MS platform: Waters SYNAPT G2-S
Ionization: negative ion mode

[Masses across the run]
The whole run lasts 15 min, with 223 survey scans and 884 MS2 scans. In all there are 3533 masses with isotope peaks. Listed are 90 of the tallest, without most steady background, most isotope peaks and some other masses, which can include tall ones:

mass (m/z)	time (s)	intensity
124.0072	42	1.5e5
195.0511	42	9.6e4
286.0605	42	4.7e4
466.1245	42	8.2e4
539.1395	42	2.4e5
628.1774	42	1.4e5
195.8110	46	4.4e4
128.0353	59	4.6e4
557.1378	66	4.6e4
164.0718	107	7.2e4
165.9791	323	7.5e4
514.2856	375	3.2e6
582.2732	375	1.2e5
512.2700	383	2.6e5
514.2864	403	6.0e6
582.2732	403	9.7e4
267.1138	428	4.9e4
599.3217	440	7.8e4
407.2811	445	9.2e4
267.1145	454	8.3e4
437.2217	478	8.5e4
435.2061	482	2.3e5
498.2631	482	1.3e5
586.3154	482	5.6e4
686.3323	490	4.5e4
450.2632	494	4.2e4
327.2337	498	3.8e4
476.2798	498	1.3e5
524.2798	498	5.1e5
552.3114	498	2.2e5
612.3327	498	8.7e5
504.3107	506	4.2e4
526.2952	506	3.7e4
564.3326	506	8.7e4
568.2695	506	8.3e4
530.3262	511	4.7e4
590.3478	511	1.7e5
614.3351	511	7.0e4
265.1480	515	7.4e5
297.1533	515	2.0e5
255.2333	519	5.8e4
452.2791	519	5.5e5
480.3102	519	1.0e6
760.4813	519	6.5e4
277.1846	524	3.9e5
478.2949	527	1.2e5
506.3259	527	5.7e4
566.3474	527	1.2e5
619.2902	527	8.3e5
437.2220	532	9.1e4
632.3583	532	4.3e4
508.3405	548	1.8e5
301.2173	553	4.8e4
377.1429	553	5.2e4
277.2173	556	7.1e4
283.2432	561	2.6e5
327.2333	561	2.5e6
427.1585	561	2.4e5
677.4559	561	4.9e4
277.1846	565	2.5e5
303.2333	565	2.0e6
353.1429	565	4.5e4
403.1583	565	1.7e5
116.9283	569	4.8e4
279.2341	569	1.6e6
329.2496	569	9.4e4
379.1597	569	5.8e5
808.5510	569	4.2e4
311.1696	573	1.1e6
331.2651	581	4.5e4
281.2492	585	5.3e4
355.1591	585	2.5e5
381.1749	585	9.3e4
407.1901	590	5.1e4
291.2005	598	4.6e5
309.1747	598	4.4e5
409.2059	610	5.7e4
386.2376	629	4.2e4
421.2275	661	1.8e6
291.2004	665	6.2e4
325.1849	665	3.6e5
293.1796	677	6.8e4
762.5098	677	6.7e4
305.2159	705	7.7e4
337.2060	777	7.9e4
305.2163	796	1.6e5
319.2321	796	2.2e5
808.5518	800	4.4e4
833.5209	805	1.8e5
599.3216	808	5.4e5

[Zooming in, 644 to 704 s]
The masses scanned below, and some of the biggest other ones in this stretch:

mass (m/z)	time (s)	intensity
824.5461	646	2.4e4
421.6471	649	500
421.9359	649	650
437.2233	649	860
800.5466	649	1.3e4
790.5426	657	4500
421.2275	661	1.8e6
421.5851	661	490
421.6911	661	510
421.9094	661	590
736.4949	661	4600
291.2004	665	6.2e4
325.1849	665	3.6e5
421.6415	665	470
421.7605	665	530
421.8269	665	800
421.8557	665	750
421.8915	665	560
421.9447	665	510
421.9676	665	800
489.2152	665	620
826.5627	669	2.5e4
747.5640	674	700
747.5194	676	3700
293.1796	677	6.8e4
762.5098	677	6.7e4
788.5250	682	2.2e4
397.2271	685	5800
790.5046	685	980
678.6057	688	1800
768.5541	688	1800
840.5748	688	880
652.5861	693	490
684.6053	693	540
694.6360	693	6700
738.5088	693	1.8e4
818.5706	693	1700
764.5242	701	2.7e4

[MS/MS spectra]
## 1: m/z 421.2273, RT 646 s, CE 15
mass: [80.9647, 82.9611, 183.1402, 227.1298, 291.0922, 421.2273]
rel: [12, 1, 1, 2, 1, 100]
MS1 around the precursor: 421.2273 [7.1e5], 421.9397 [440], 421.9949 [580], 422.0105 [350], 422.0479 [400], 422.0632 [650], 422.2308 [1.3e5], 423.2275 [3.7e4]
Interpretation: Tentatively Docusate, CCCCC(CC)COC(=O)CC(C(=O)OCC(CC)CCCC)S(=O)(=O)O (C20H38O7S, [M-H]-). Likely class: Fatty Acyls.
Possible structures for C20H38O7S [M-H]- (probability):
Docusate, CCCCC(CC)COC(=O)CC(C(=O)OCC(CC)CCCC)S(=O)(=O)O 0.52
CC(COC(=O)CC(C(=O)OCC(C)CC(C)(C)C)S(=O)(=O)O)CC(C)(C)C 0.09
1,4-dioctoxy-1,4-dioxobutane-2-sulfonic acid, CCCCCCCCOC(=O)CC(C(=O)OCCCCCCCC)S(=O)(=O)O 0.07
CC(C)CCCC(C)OC(=O)CC(C(=O)OC(C)CCCC(C)C)S(=O)(=O)O 0.04
1,4-di(octan-4-yloxy)-1,4-dioxobutane-2-sulfonic acid, CCCCC(CCC)OC(=O)CC(C(=O)OC(CCC)CCCC)S(=O)(=O)O 0.04
not listed 0.24
Peak formulas, by exact mass:
80.9647 = HO3S-
183.1402 = C11H19O2-
227.1298 = C12H19O4- (loss of C8H18O3S)
421.2273 = precursor

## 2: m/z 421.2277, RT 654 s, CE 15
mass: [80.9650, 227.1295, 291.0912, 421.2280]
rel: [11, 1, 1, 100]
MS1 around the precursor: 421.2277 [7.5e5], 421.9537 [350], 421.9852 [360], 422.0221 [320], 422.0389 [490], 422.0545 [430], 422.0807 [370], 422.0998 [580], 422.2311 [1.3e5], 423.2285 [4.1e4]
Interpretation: Tentatively Docusate, CCCCC(CC)COC(=O)CC(C(=O)OCC(CC)CCCC)S(=O)(=O)O (C20H38O7S, [M-H]-). Likely class: Fatty Acyls.
Possible structures for C20H38O7S [M-H]- (probability):
Docusate, CCCCC(CC)COC(=O)CC(C(=O)OCC(CC)CCCC)S(=O)(=O)O 0.52
CC(COC(=O)CC(C(=O)OCC(C)CC(C)(C)C)S(=O)(=O)O)CC(C)(C)C 0.09
1,4-dioctoxy-1,4-dioxobutane-2-sulfonic acid, CCCCCCCCOC(=O)CC(C(=O)OCCCCCCCC)S(=O)(=O)O 0.07
CC(C)CCCC(C)OC(=O)CC(C(=O)OC(C)CCCC(C)C)S(=O)(=O)O 0.04
1,4-di(octan-4-yloxy)-1,4-dioxobutane-2-sulfonic acid, CCCCC(CCC)OC(=O)CC(C(=O)OC(CCC)CCCC)S(=O)(=O)O 0.04
not listed 0.24
Peak formulas, by exact mass:
80.9650 = HO3S-
227.1295 = C12H19O4- (loss of C8H18O3S)
291.0912 = C12H19O6S- (loss of C8H18O)
421.2280 = precursor

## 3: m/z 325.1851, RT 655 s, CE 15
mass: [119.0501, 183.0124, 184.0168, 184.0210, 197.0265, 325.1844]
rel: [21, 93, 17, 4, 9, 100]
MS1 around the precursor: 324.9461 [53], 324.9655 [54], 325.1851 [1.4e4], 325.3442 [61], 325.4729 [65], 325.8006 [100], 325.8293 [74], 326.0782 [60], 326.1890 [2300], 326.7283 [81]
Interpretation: C18H29O3S-; most likely C18H30O3S as [M-H]-. No structure assigned. This scan alone may not settle the call.
Peak formulas, by exact mass:
119.0501 = C8H7O-
183.0124 = C8H7O3S- (loss of C10H22)
325.1844 = precursor

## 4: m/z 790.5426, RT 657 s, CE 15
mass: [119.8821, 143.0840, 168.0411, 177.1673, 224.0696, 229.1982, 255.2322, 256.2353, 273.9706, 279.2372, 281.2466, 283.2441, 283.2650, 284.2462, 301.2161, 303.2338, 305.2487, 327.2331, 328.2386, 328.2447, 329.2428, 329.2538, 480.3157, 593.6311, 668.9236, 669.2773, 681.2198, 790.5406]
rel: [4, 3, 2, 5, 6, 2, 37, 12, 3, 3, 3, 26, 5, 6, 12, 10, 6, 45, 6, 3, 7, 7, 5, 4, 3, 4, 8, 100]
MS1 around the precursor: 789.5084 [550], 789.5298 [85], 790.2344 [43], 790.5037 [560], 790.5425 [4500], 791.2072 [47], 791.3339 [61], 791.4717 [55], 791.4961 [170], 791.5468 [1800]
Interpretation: C45H77NO8P-; most likely C45H78NO8P as [M-H]-. No structure assigned. Likely class: Glycerophospholipids.
Possible structures for C45H78NO8P [M-H]- (probability):
PE-NMe2(22:6(4Z,7Z,10Z,13Z,16Z,19Z)/16:0), CCC=CCC=CCC=CCC=CCC=CCC=CCCC(=O)OCC(COP(=O)(O)OCCN(C)C)OC(=O)CCCCCCCCCCCCCCC 0.17
PE-NMe2(16:0/22:6(4Z,7Z,10Z,13Z,16Z,19Z)), CCC=CCC=CCC=CCC=CCC=CCC=CCCC(=O)OC(COC(=O)CCCCCCCCCCCCCCC)COP(=O)(O)OCCN(C)C 0.13
PE-NMe2(20:5(5Z,8Z,11Z,14Z,17Z)/18:1(9Z)), CCC=CCC=CCC=CCC=CCC=CCCCC(=O)OCC(COP(=O)(O)OCCN(C)C)OC(=O)CCCCCCCC=CCCCCCCCC 0.05
PE-NMe2(18:1(9Z)/20:5(5Z,8Z,11Z,14Z,17Z)), CCC=CCC=CCC=CCC=CCC=CCCCC(=O)OC(COC(=O)CCCCCCCC=CCCCCCCCC)COP(=O)(O)OCCN(C)C 0.04
not listed 0.61
Peak formulas, by exact mass:
224.0696 = C7H15NO5P-
283.2441 = C21H31-
283.2650 = C18H35O2-
303.2338 = C20H31O2-
305.2487 = C20H33O2-
327.2331 = C22H31O2-
790.5406 = precursor

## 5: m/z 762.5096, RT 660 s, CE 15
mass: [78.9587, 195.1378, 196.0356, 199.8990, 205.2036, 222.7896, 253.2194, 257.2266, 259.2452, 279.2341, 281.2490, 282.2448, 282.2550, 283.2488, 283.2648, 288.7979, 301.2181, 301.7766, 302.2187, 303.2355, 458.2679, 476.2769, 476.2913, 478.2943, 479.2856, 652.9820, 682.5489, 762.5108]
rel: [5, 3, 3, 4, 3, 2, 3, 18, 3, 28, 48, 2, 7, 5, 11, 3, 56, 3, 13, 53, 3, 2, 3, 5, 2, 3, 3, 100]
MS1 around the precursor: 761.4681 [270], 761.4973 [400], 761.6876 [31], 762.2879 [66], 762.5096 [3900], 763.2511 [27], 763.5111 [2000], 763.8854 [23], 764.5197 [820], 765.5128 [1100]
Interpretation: [M-H]- of PE 38:6, C43H74NO8P.
Peak formulas, by exact mass:
78.9587 = O3P-
279.2341 = C18H31O2-
281.2490 = C18H33O2-
282.2448 = C17H32NO2-
283.2648 = C18H35O2-
301.2181 = C20H29O2-
458.2679 = C23H41NO6P-
478.2943 = C23H45NO7P-
762.5108 = precursor

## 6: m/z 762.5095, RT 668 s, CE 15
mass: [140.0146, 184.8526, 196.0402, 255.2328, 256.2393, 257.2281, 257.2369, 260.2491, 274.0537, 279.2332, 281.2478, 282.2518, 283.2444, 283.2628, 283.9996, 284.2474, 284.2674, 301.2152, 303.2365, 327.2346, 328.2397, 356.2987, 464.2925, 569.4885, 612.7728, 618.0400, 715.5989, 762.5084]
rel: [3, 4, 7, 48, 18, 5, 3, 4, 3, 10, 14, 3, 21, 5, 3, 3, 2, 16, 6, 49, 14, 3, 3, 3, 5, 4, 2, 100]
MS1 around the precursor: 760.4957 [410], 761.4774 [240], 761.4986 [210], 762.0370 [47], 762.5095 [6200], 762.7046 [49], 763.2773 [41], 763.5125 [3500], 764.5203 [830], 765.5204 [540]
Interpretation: C43H73NO8P-; most likely C43H74NO8P as [M-H]-. No structure assigned. Likely class: Glycerophospholipids.
Peak formulas, by exact mass:
255.2328 = C16H31O2-
257.2281 = C19H29-
279.2332 = C18H31O2-
283.2444 = C21H31-
762.5084 = precursor

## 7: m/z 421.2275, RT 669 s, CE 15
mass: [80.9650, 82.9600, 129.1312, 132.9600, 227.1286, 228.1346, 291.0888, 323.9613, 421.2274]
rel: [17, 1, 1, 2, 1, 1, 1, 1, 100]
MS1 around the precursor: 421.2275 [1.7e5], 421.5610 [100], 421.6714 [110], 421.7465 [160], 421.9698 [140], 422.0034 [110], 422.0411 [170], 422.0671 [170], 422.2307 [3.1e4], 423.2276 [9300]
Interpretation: Tentatively Docusate, CCCCC(CC)COC(=O)CC(C(=O)OCC(CC)CCCC)S(=O)(=O)O (C20H38O7S, [M-H]-). Likely class: Fatty Acyls.
Possible structures for C20H38O7S [M-H]- (probability):
Docusate, CCCCC(CC)COC(=O)CC(C(=O)OCC(CC)CCCC)S(=O)(=O)O 0.50
CC(COC(=O)CC(C(=O)OCC(C)CC(C)(C)C)S(=O)(=O)O)CC(C)(C)C 0.09
1,4-dioctoxy-1,4-dioxobutane-2-sulfonic acid, CCCCCCCCOC(=O)CC(C(=O)OCCCCCCCC)S(=O)(=O)O 0.07
CC(C)CCCC(C)OC(=O)CC(C(=O)OC(C)CCCC(C)C)S(=O)(=O)O 0.04
1,4-di(octan-4-yloxy)-1,4-dioxobutane-2-sulfonic acid, CCCCC(CCC)OC(=O)CC(C(=O)OC(CCC)CCCC)S(=O)(=O)O 0.04
not listed 0.26
Peak formulas, by exact mass:
80.9650 = HO3S-
132.9600 = C3HO4S-
227.1286 = C12H19O4- (loss of C8H18O3S)
421.2274 = precursor

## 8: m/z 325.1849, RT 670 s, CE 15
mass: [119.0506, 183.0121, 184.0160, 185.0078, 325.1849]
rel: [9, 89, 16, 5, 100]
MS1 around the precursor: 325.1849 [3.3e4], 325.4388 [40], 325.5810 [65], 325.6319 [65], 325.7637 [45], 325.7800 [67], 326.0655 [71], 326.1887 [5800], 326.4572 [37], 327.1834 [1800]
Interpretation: C18H29O3S-; most likely C18H30O3S as [M-H]-. No structure assigned. Likely class: Benzene and substituted derivatives.
Possible structures for C18H30O3S [M-H]- (probability):
4-dodecan-6-ylbenzenesulfonic acid, CCCCCCC(CCCCC)c1ccc(S(=O)(=O)O)cc1 0.24
4-dodecan-3-ylbenzenesulfonic acid, CCCCCCCCCC(CC)c1ccc(S(=O)(=O)O)cc1 0.13
4-dodecan-5-ylbenzenesulfonic acid, CCCCCCCC(CCCC)c1ccc(S(=O)(=O)O)cc1 0.11
Dodecylbenzenesulfonic acid, CCCCCCCCCCCCc1ccc(S(=O)(=O)O)cc1 0.05
4-dodecan-4-ylbenzenesulfonic acid, CCCCCCCCC(CCC)c1ccc(S(=O)(=O)O)cc1 0.04
not listed 0.43
Peak formulas, by exact mass:
119.0506 = C8H7O-
183.0121 = C8H7O3S- (loss of C10H22)
325.1849 = precursor

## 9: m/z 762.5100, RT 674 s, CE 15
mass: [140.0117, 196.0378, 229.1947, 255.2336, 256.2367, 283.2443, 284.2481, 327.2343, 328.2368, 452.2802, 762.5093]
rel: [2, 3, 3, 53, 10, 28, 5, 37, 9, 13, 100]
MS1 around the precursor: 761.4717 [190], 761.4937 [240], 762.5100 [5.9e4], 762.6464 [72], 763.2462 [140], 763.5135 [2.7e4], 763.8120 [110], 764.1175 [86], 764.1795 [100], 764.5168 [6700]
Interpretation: [M-H]- of PE 16:0_22:6, C43H74NO8P (rule-based lipid annotation).
Peak formulas, by exact mass:
140.0117 = C2H7NO4P-
196.0378 = C5H11NO5P-
255.2336 = C16H31O2-
283.2443 = C21H31-
327.2343 = C22H31O2-
452.2802 = C28H38NO4-
762.5093 = precursor

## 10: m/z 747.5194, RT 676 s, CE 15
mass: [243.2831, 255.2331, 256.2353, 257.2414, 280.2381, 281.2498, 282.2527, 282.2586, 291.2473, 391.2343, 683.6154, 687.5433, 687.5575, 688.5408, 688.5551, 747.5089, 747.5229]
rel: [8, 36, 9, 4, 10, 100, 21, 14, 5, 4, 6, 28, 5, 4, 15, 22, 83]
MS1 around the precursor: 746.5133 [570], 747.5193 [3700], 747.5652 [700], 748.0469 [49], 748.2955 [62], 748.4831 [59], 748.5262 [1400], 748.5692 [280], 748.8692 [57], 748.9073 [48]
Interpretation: Ion formula probably C40H76O10P-.
Peak formulas, by exact mass:
255.2331 = C16H31O2-
281.2498 = C18H33O2-
747.5229 = precursor

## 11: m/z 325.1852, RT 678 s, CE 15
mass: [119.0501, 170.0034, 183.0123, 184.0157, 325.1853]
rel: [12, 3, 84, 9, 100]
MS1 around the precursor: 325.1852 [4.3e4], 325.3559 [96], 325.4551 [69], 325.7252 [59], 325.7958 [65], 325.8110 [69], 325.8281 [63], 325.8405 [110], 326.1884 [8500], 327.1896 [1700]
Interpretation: C18H29O3S-; most likely C18H30O3S as [M-H]-. No structure assigned. Likely class: Benzene and substituted derivatives.
Possible structures for C18H30O3S [M-H]- (probability):
4-dodecan-6-ylbenzenesulfonic acid, CCCCCCC(CCCCC)c1ccc(S(=O)(=O)O)cc1 0.24
4-dodecan-3-ylbenzenesulfonic acid, CCCCCCCCCC(CC)c1ccc(S(=O)(=O)O)cc1 0.13
4-dodecan-5-ylbenzenesulfonic acid, CCCCCCCC(CCCC)c1ccc(S(=O)(=O)O)cc1 0.11
Dodecylbenzenesulfonic acid, CCCCCCCCCCCCc1ccc(S(=O)(=O)O)cc1 0.05
4-dodecan-4-ylbenzenesulfonic acid, CCCCCCCCC(CCC)c1ccc(S(=O)(=O)O)cc1 0.04
not listed 0.43
Peak formulas, by exact mass:
119.0501 = C8H7O-
183.0123 = C8H7O3S- (loss of C10H22)
325.1853 = precursor

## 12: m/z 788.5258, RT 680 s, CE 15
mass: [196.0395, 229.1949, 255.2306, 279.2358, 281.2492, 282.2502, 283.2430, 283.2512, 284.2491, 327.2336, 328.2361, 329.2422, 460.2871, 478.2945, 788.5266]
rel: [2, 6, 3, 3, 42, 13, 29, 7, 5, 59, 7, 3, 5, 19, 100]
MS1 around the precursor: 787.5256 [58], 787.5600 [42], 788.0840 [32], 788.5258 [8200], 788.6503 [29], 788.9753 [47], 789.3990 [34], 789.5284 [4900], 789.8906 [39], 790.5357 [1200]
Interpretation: phosphatidylethanolamine; PE 18:1_22:6; C45H76NO8P; [M-H]-.
Peak formulas, by exact mass:
281.2492 = C18H33O2-
283.2430 = C21H31-
327.2336 = C22H31O2-
478.2945 = C23H45NO7P-
788.5266 = precursor

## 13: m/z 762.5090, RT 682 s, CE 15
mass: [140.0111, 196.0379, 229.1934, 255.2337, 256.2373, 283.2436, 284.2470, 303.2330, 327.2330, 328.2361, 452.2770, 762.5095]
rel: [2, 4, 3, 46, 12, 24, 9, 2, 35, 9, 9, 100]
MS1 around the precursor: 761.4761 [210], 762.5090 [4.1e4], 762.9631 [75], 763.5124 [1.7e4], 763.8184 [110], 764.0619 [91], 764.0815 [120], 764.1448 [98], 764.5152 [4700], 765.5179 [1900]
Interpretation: Lipid: PE 16:0_22:6 (C43H74NO8P, [M-H]-).
Peak formulas, by exact mass:
140.0111 = C2H7NO4P-
196.0379 = C5H11NO5P-
255.2337 = C16H31O2-
283.2436 = C21H31-
303.2330 = C20H31O2-
327.2330 = C22H31O2-
762.5095 = precursor

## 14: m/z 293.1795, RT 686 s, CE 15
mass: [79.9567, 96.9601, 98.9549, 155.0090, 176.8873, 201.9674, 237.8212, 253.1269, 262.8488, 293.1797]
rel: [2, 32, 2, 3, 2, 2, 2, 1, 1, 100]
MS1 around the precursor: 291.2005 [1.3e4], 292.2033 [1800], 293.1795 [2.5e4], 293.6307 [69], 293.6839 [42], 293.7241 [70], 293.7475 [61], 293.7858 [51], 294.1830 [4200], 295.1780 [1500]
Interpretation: C14H29O4S-; most likely C14H30O4S as [M-H]-. No structure assigned. Likely class: Organic sulfuric acids and derivatives.
Possible structures for C14H30O4S [M-H]- (probability):
Myristyl sulfate, CCCCCCCCCCCCCCOS(=O)(=O)O 0.36
sodium-tetradecyl-sulfate, CCCCC(CC)CCC(CC(C)C)OS(=O)(=O)O 0.24
7-methyltridecyl hydrogen sulfate, CCCCCCC(C)CCCCCCOS(=O)(=O)O 0.06
3-methyltridecyl hydrogen sulfate, CCCCCCCCCCC(C)CCOS(=O)(=O)O 0.04
12-methyltridecyl hydrogen sulfate, CC(C)CCCCCCCCCCCOS(=O)(=O)O 0.04
not listed 0.26
Peak formulas, by exact mass:
96.9601 = HO4S- (loss of C14H28)
293.1797 = precursor

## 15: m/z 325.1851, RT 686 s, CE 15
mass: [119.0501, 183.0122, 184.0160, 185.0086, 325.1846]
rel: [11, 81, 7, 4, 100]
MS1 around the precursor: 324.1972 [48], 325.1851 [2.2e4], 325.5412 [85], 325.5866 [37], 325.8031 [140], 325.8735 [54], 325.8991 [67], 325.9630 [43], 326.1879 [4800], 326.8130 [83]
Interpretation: C18H29O3S-; most likely C18H30O3S as [M-H]-. No structure assigned. Likely class: Benzene and substituted derivatives.
Possible structures for C18H30O3S [M-H]- (probability):
4-dodecan-6-ylbenzenesulfonic acid, CCCCCCC(CCCCC)c1ccc(S(=O)(=O)O)cc1 0.24
4-dodecan-3-ylbenzenesulfonic acid, CCCCCCCCCC(CC)c1ccc(S(=O)(=O)O)cc1 0.13
4-dodecan-5-ylbenzenesulfonic acid, CCCCCCCC(CCCC)c1ccc(S(=O)(=O)O)cc1 0.11
Dodecylbenzenesulfonic acid, CCCCCCCCCCCCc1ccc(S(=O)(=O)O)cc1 0.05
4-dodecan-4-ylbenzenesulfonic acid, CCCCCCCCC(CCC)c1ccc(S(=O)(=O)O)cc1 0.04
not listed 0.43
Peak formulas, by exact mass:
119.0501 = C8H7O-
183.0122 = C8H7O3S- (loss of C10H22)
325.1846 = precursor

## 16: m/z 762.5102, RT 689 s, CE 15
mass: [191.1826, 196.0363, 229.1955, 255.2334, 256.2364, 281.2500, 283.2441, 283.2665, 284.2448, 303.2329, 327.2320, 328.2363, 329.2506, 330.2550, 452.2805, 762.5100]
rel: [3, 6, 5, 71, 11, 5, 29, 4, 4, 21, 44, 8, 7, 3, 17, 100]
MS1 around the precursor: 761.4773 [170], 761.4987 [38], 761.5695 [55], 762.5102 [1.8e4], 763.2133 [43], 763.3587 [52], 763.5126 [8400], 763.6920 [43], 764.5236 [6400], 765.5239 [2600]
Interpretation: [M-H]- of PE 38:6, C43H74NO8P.
Peak formulas, by exact mass:
229.1955 = C17H25-
255.2334 = C16H31O2-
283.2441 = C21H31-
303.2329 = C20H31O2-
452.2805 = C28H38NO4-
762.5100 = precursor

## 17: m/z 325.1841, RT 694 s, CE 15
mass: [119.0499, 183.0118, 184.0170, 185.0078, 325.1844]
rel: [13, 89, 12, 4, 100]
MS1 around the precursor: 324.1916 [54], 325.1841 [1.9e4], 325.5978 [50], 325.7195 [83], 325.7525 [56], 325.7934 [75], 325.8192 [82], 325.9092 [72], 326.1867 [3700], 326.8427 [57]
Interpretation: C18H29O3S-; most likely C18H30O3S as [M-H]-. No structure assigned. Likely class: Benzene and substituted derivatives.
Possible structures for C18H30O3S [M-H]- (probability):
4-dodecan-6-ylbenzenesulfonic acid, CCCCCCC(CCCCC)c1ccc(S(=O)(=O)O)cc1 0.24
4-dodecan-3-ylbenzenesulfonic acid, CCCCCCCCCC(CC)c1ccc(S(=O)(=O)O)cc1 0.13
4-dodecan-5-ylbenzenesulfonic acid, CCCCCCCC(CCCC)c1ccc(S(=O)(=O)O)cc1 0.11
Dodecylbenzenesulfonic acid, CCCCCCCCCCCCc1ccc(S(=O)(=O)O)cc1 0.05
4-dodecan-4-ylbenzenesulfonic acid, CCCCCCCCC(CCC)c1ccc(S(=O)(=O)O)cc1 0.04
not listed 0.43
Peak formulas, by exact mass:
119.0499 = C8H7O-
183.0118 = C8H7O3S- (loss of C10H22)
325.1844 = precursor

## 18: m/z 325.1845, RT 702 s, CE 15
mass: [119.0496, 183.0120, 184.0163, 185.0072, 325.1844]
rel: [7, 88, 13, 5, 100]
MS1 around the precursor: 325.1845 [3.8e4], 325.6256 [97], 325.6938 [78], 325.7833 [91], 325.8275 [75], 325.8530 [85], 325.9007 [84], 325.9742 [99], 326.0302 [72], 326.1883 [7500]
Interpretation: C18H29O3S-; most likely C18H30O3S as [M-H]-. No structure assigned. Likely class: Benzene and substituted derivatives.
Possible structures for C18H30O3S [M-H]- (probability):
4-dodecan-6-ylbenzenesulfonic acid, CCCCCCC(CCCCC)c1ccc(S(=O)(=O)O)cc1 0.24
4-dodecan-3-ylbenzenesulfonic acid, CCCCCCCCCC(CC)c1ccc(S(=O)(=O)O)cc1 0.13
4-dodecan-5-ylbenzenesulfonic acid, CCCCCCCC(CCCC)c1ccc(S(=O)(=O)O)cc1 0.11
Dodecylbenzenesulfonic acid, CCCCCCCCCCCCc1ccc(S(=O)(=O)O)cc1 0.05
4-dodecan-4-ylbenzenesulfonic acid, CCCCCCCCC(CCC)c1ccc(S(=O)(=O)O)cc1 0.04
not listed 0.43
Peak formulas, by exact mass:
119.0496 = C8H7O-
183.0120 = C8H7O3S- (loss of C10H22)
325.1844 = precursor

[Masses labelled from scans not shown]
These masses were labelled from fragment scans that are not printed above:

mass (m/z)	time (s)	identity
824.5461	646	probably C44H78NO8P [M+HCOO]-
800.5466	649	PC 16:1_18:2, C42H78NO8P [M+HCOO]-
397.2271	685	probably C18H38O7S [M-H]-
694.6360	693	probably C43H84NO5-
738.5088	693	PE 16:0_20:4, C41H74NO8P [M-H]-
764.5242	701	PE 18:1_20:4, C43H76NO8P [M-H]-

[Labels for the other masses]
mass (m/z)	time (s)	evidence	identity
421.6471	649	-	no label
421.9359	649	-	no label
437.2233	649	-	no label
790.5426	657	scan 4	probably C45H78NO8P [M-H]-
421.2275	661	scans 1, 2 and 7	tentatively Docusate, C20H38O7S [M-H]-, usually a lab contaminant
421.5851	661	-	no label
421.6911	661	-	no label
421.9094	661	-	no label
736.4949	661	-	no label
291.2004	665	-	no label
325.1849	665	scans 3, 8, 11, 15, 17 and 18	probably C18H30O3S [M-H]-
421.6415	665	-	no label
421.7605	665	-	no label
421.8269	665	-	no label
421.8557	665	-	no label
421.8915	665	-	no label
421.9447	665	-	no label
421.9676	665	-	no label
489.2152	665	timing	probably [M-H+HCOONa]- of the molecule that gives 421.2275 (tentatively Docusate), usually a lab contaminant
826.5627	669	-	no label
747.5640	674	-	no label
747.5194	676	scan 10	tentatively C40H76O10P-
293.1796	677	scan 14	probably C14H30O4S [M-H]-
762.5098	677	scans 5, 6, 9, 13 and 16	PE 38:6, C43H74NO8P [M-H]-
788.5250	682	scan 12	PE 18:1_22:6, C45H76NO8P [M-H]-
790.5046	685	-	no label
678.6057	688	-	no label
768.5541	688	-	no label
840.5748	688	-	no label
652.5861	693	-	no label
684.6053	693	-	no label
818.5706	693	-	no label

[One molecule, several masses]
- At 661 s, 2 masses probably come from one molecule, tentatively Docusate (C20H38O7S), usually a lab contaminant: 421.2275 [M-H]- and 489.2152 [M-H+HCOONa]-.